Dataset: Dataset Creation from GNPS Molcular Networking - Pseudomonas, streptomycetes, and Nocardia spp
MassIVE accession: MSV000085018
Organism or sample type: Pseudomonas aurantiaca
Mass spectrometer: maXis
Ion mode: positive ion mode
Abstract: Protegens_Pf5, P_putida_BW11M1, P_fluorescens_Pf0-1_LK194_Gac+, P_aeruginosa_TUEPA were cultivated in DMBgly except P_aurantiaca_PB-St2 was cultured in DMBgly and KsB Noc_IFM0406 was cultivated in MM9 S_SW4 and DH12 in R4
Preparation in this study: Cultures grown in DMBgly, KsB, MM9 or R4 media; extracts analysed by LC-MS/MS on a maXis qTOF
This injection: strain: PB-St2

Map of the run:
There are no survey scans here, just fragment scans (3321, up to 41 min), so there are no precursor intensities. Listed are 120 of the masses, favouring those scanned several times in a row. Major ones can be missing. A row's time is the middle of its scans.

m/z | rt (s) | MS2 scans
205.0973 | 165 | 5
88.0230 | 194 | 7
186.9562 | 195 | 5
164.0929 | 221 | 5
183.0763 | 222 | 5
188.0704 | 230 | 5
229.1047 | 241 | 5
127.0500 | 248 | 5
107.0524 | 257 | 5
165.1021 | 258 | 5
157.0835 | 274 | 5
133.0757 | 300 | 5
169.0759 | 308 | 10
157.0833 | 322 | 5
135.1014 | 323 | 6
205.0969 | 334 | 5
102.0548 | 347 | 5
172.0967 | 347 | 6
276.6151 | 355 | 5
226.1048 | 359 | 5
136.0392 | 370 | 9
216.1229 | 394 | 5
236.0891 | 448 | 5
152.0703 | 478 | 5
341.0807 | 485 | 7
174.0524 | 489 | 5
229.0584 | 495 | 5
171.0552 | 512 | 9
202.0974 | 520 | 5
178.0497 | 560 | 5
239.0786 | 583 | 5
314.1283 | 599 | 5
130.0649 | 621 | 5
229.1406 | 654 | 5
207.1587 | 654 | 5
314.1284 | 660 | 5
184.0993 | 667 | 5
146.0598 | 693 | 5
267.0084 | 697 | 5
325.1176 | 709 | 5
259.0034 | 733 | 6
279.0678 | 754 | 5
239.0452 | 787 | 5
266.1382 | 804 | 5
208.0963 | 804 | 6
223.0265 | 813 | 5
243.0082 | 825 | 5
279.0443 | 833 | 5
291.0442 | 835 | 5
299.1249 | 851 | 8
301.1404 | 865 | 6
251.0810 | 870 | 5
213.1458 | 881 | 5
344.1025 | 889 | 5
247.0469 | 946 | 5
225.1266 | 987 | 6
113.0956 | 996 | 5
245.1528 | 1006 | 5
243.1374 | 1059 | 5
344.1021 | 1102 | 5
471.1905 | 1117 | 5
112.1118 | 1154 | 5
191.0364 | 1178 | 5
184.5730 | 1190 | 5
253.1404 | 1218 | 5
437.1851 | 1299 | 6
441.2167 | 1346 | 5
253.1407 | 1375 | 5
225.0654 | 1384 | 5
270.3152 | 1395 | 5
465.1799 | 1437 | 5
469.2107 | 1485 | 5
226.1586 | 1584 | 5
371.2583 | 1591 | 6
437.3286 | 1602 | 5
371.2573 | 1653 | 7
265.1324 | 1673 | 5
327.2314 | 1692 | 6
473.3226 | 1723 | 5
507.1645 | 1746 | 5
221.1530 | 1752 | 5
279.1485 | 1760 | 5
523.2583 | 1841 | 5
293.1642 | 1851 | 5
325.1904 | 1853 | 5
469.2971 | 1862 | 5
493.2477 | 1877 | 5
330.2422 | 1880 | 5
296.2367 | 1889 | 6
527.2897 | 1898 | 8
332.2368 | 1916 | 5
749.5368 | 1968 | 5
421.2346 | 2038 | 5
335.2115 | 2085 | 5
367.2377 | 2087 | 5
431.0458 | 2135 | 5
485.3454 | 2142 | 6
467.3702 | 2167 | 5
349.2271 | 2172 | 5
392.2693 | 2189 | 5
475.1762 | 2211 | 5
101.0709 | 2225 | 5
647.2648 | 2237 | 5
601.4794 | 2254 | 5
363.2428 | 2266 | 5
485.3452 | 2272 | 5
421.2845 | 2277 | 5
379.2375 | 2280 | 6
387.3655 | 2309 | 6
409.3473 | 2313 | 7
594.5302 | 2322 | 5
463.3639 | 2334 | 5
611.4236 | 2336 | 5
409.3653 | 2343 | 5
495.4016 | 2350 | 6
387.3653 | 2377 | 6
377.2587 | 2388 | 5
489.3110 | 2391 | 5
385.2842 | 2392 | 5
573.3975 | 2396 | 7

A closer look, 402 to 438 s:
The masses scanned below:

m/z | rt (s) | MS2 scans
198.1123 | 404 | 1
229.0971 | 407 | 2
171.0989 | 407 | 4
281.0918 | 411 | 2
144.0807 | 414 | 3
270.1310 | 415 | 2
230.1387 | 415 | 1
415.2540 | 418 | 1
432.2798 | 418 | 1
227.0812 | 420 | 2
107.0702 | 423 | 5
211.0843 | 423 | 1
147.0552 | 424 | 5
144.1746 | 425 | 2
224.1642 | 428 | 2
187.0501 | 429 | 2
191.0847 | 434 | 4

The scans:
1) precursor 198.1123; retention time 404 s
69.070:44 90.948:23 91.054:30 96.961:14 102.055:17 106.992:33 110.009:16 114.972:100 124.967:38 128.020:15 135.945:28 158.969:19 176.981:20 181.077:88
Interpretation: Ion C10H16NO3+, likely [M+H]+ of C10H15NO3; structure open. Much of the strong signal is not assigned to this ion.

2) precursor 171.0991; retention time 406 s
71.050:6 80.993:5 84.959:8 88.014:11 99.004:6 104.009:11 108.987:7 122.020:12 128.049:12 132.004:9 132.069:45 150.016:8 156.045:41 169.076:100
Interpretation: No confident match or formula.

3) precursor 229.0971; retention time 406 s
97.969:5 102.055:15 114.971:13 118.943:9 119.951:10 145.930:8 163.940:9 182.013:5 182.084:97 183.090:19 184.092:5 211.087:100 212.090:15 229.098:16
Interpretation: Ion C13H13N2O2+, likely [M+H]+ of C13H12N2O2; structure open. This scan alone may not settle the call. (p = 0.93).
Possible structures for C13H12N2O2 [M+H]+ (probability):
- 1-(9H-pyrido[3,4-b]indol-1-yl)ethane-1,2-diol, OCC(O)c1nccc2c1[nH]c1ccccc12, p=0.44
- [1-(hydroxymethyl)-9H-pyrido[3,4-b]indol-3-yl]methanol, OCc1cc2c([nH]c3ccccc32)c(CO)n1, p=0.06
- [6-(hydroxymethyl)-1H-benzo[f]benzimidazol-7-yl]methanol, OCc1cc2cc3nc[nH]c3cc2cc1CO, p=0.05
- none of these, p=0.45
Peaks:
- 102.055 C4H8NO2+ loss of C9H5N
- 182.084 C12H10N2+•
- 211.087 C13H11N2O+ loss of H2O
- 229.098 precursor

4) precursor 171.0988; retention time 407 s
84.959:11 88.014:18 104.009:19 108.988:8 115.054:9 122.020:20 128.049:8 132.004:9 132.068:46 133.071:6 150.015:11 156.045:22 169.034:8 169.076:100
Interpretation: No confident match or formula.

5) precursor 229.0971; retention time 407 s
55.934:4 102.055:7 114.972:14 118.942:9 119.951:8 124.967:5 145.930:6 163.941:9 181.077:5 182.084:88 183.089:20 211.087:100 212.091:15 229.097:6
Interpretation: Ion C13H13N2O2+, likely [M+H]+ of C13H12N2O2; structure open. This scan alone may not settle the call. (p = 0.93).
Possible structures for C13H12N2O2 [M+H]+ (probability):
- 1-(9H-pyrido[3,4-b]indol-1-yl)ethane-1,2-diol, OCC(O)c1nccc2c1[nH]c1ccccc12, p=0.44
- [1-(hydroxymethyl)-9H-pyrido[3,4-b]indol-3-yl]methanol, OCc1cc2c([nH]c3ccccc32)c(CO)n1, p=0.06
- [6-(hydroxymethyl)-1H-benzo[f]benzimidazol-7-yl]methanol, OCc1cc2cc3nc[nH]c3cc2cc1CO, p=0.05
- none of these, p=0.45
Peaks:
- 102.055 C4H8NO2+ loss of C9H5N
- 181.077 C12H9N2+ loss of CH4O2
- 182.084 C12H10N2+•
- 211.087 C13H11N2O+ loss of H2O
- 229.097 precursor

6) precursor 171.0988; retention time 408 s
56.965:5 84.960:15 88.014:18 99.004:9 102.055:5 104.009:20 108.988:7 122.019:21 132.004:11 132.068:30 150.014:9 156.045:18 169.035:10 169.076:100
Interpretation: By mass alone: 102.055 C4H8NO2+.

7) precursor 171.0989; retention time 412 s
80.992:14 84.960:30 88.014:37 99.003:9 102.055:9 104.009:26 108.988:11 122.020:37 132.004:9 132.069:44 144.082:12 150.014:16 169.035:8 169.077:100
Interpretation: By mass alone: 102.055 C4H8NO2+.

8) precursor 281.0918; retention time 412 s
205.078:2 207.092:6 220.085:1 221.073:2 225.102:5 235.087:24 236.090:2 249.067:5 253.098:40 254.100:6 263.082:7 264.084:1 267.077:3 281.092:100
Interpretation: Ion C16H13N2O3+, likely [M+H]+ of C16H12N2O3; structure open. (p = 0.75).
Peaks:
- 205.078 C14H9N2+ loss of C2H4O3
- 207.092 C14H11N2+ loss of C2H2O3
- 225.102 C14H13N2O+ loss of C2O2
- 235.087 C15H11N2O+ loss of CH2O2
- 249.067 C15H9N2O2+ loss of CH4O
- 253.098 C15H13N2O2+ loss of CO
- 263.082 C16H11N2O2+ loss of H2O
- 267.077 C15H11N2O3+ loss of CH2
- 281.092 precursor

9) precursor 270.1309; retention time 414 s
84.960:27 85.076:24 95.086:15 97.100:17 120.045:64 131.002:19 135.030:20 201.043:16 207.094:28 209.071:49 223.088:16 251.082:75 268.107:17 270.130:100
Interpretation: By mass alone: 97.100 C7H13+, 95.086 C7H11+, 85.076 C4H9N2+.

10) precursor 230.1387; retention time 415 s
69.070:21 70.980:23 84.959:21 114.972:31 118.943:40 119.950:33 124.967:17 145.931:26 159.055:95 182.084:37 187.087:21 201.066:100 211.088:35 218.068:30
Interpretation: By mass alone: 69.070 C5H9+.

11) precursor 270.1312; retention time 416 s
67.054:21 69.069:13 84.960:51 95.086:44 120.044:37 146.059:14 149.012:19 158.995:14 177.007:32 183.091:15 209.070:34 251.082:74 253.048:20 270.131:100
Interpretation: By mass alone: 95.086 C7H11+, 69.069 C5H9+, 67.054 C5H7+.

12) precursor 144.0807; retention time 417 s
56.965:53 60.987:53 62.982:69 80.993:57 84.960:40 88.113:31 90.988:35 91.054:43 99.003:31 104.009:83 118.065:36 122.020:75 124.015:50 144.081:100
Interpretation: Ion formula probably C10H10N+. Much of the strong signal is not assigned to this ion.

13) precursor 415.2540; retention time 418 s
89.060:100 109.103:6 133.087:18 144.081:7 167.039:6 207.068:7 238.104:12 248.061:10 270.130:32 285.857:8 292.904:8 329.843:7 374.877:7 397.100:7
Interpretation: Tentatively Nonaethylene glycol, OCCOCCOCCOCCOCCOCCOCCOCCOCCO (C18H38O10, [M+H]+). (p = 0.60).
Possible structures for C18H38O10 [M+H]+ (probability):
- Nonaethylene glycol, OCCOCCOCCOCCOCCOCCOCCOCCOCCO, p=0.60
- none of these, p=0.40
Peaks:
- 89.060 C4H9O2+
- 133.087 C6H13O3+

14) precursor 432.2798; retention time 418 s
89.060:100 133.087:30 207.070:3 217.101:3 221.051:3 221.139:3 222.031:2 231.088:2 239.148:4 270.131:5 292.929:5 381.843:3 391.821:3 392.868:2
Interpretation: Comes out with scan 13, and together they fit one molecule, C18H38O10, as [M+H]+ there and [M+NH4]+ here. Going by this scan only: By mass alone: 133.087 C6H13O3+, 89.060 C4H9O2+. Commonly read as 133.087 (polyethylene glycol unit), 89.060 (polyethylene glycol unit), though other structures fit.

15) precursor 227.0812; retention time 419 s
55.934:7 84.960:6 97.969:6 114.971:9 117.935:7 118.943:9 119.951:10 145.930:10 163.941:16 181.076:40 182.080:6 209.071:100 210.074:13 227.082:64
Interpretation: Ion C13H11N2O2+, likely [M+H]+ of C13H10N2O2; structure open. (p = 0.96).
Possible structures for C13H10N2O2 [M+H]+ (probability):
- 5,10-dihydrophenazine-1-carboxylic acid, O=C(O)c1cccc2c1Nc1ccccc1N2, p=0.14
- none of these, p=0.86
Peaks:
- 181.076 C12H9N2+ loss of CH2O2
- 209.071 C13H9N2O+ loss of H2O
- 227.082 precursor

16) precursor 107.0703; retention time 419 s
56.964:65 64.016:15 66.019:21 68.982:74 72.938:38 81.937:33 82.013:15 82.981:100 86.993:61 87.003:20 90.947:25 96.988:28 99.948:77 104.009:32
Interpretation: Ion formula probably C4H11O3+. This scan alone may not settle the call. Much of the strong signal is not assigned to this ion.

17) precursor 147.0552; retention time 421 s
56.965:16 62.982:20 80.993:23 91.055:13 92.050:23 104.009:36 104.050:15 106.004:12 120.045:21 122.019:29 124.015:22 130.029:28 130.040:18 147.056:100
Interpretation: Ion C8H7N2O+, likely [M+H]+ of C8H6N2O; structure open.

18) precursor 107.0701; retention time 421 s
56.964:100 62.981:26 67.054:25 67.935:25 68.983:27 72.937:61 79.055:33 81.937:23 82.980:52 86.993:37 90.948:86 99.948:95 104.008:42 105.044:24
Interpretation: Ion formula probably C4H11O3+. Much of the strong signal is not assigned to this ion.

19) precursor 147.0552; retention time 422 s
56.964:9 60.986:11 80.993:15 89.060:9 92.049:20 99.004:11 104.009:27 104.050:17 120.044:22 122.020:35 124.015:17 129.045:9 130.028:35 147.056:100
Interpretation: Ion C8H7N2O+, likely [M+H]+ of C8H6N2O; structure open.

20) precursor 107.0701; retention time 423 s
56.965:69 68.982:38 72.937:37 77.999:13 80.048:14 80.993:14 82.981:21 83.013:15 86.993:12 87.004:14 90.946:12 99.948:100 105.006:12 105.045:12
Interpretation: Ion formula probably C4H11O3+. This scan alone may not settle the call. Much of the strong signal is not assigned to this ion.

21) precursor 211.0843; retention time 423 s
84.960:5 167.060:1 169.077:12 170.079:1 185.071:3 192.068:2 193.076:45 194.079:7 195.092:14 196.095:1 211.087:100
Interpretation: [M+H]+ of C13H10N2O; a weak lead is 1-acetyl beta carboline, CC(=O)c1nccc2c1[nH]c1ccccc12 or something close to it. (p = 0.58). Class: Harmala alkaloids.
Possible structures for C13H10N2O [M+H]+ (probability):
- 1-acetyl beta carboline, CC(=O)c1nccc2c1[nH]c1ccccc12, p=0.35
- 1-perimidin-4-ylideneethanol, CC(O)=c1ccc2cccc3ncnc1c23, p=0.07
- none of these, p=0.58
Peaks:
- 169.077 C11H9N2+ loss of C2H2O
- 185.071 C11H9N2O+ loss of C2H2
- 193.076 C13H9N2+ loss of H2O
- 211.087 precursor

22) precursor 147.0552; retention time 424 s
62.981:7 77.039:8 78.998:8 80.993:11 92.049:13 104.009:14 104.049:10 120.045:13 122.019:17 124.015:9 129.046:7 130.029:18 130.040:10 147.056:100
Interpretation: Ion C8H7N2O+, likely [M+H]+ of C8H6N2O; structure open.

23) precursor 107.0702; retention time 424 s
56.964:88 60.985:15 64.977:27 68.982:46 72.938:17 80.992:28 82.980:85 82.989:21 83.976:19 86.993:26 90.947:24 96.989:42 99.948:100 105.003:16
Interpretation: Ion formula probably C4H11O3+. This scan alone may not settle the call. Much of the strong signal is not assigned to this ion.

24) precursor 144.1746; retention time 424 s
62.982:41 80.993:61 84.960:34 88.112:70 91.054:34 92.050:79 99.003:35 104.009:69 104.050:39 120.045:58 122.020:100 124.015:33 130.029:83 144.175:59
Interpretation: Ion formula probably C9H22N+. Much of the strong signal is not assigned to this ion.

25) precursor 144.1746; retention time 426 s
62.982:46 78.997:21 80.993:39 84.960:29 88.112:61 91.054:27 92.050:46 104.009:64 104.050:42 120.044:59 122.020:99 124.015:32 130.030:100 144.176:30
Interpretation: Ion formula probably C9H22N+. Much of the strong signal is not assigned to this ion.

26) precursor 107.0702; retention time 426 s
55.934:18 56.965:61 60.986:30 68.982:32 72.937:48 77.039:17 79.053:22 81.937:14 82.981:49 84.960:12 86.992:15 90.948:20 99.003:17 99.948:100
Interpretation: Ion formula probably C4H11O3+. Much of the strong signal is not assigned to this ion.

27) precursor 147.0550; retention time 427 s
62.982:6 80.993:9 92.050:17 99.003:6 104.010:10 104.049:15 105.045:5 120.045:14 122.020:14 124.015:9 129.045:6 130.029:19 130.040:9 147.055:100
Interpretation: Ion C8H7N2O+, likely [M+H]+ of C8H6N2O; structure open. (p = 0.97).
Peaks:
- 92.050 C6H6N+ loss of C2HNO
- 104.049 C7H6N+ loss of HNCO
- 105.045 C6H5N2+ loss of C2H2O
- 120.045 C7H6NO+ loss of HCN
- 129.045 C8H5N2+ loss of H2O
- 147.055 precursor

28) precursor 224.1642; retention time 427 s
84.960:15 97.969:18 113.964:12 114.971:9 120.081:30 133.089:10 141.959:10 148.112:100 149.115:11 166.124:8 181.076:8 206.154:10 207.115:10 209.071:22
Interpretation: Ion C13H22NO2+, likely [M+H]+ of C13H21NO2; structure open. (p = 0.95).
Peaks:
- 120.081 C8H10N+ loss of C5H12O2
- 148.112 C10H14N+ loss of C3H8O2
- 166.124 C10H16NO+ loss of C3H6O
- 206.154 C13H20NO+ loss of H2O

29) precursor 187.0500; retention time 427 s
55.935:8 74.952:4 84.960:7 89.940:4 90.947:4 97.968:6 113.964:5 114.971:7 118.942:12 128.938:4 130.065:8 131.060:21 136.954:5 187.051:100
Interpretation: Ion formula probably C10H7N2O2+.

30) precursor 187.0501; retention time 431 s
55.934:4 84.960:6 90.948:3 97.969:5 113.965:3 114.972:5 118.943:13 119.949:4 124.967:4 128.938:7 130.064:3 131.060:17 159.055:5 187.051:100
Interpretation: Ion formula probably C10H7N2O2+.

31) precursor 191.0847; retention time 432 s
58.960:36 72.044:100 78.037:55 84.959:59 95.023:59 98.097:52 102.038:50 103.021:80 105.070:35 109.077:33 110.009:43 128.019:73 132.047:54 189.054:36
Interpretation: Ion formula probably C7H15N2O2S+. This scan alone may not settle the call.

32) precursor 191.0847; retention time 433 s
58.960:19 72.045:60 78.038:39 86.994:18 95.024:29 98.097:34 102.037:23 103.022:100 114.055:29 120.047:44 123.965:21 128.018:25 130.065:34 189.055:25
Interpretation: Ion C7H15N2O2S+, likely [M+H]+ of C7H14N2O2S; structure open. (p = 0.82).
Possible structures for C7H14N2O2S [M+H]+ (probability):
- S-[2-(3-aminopropanoylamino)ethyl] ethanethioate, CC(=O)SCCNC(=O)CCN, p=0.14
- CC(=O)NCCSCCC(N)=O (in silico), p=0.05
- none of these, p=0.81
Peaks:
- 72.045 C3H6NO+ loss of C4H9NOS
- 78.038 C2H8NS+ loss of C5H7NO2
- 95.024 C4H3N2O+
- 98.097 C6H12N+ loss of CH3NO2S
- 102.037 C4H8NS+ loss of C3H7NO2
- 103.022 C4H7OS+ loss of C3H8N2O
- 114.055 C5H8NO2+ loss of C2H7NS

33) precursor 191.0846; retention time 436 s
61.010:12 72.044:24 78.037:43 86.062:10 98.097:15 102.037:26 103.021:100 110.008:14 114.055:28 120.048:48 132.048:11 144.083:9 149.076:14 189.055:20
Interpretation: Ion C7H15N2O2S+, likely [M+H]+ of C7H14N2O2S; structure open. (p = 0.97). Class: Carboxylic acids and derivatives.
Peaks:
- 61.010 C2H5S+ loss of C5H10N2O2
- 72.044 C3H6NO+ loss of C4H9NOS
- 78.037 C2H8NS+ loss of C5H7NO2
- 98.097 C6H12N+ loss of CH3NO2S
- 102.037 C4H8NS+ loss of C3H7NO2
- 103.021 C4H7OS+ loss of C3H8N2O
- 114.055 C5H8NO2+ loss of C2H7NS
- 120.048 C4H10NOS+ loss of C3H5NO
- 132.048 C5H10NOS+ loss of C2H5NO
- 149.076 C5H13N2OS+ loss of C2H2O

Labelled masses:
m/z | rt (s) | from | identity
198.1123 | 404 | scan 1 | probably C10H15NO3 [M+H]+ (the spectrum may be mixed)
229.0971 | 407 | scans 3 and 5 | probably C13H12N2O2 [M+H]+
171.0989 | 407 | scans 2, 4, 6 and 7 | not assigned
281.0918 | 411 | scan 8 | probably C16H12N2O3 [M+H]+
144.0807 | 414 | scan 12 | tentatively C10H10N+ (the spectrum may be mixed)
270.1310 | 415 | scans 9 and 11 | not assigned
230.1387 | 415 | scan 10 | not assigned
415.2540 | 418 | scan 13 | tentatively Nonaethylene glycol, C18H38O10 [M+H]+, usually a lab contaminant
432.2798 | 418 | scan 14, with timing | probably [M+NH4]+ of the molecule that gives 415.2540 (tentatively Nonaethylene glycol), usually a lab contaminant
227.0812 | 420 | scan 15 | probably C13H10N2O2 [M+H]+
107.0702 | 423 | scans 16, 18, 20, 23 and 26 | tentatively C4H11O3+ (the spectrum may be mixed)
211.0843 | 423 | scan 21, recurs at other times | tentatively 1-acetyl beta carboline or an isomer, C13H10N2O [M+H]+ (perhaps background, or a peak's tail)
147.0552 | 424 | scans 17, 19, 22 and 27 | probably C8H6N2O [M+H]+
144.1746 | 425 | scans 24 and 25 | tentatively C9H22N+ (the spectrum may be mixed)
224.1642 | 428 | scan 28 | probably C13H21NO2 [M+H]+
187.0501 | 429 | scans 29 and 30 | tentatively C10H7N2O2+
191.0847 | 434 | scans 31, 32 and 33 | probably C7H14N2O2S [M+H]+

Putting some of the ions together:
- At 418 s, 2 masses probably come from one molecule, tentatively Nonaethylene glycol (C18H38O10), usually a lab contaminant: 415.2540 [M+H]+ and 432.2798 [M+NH4]+.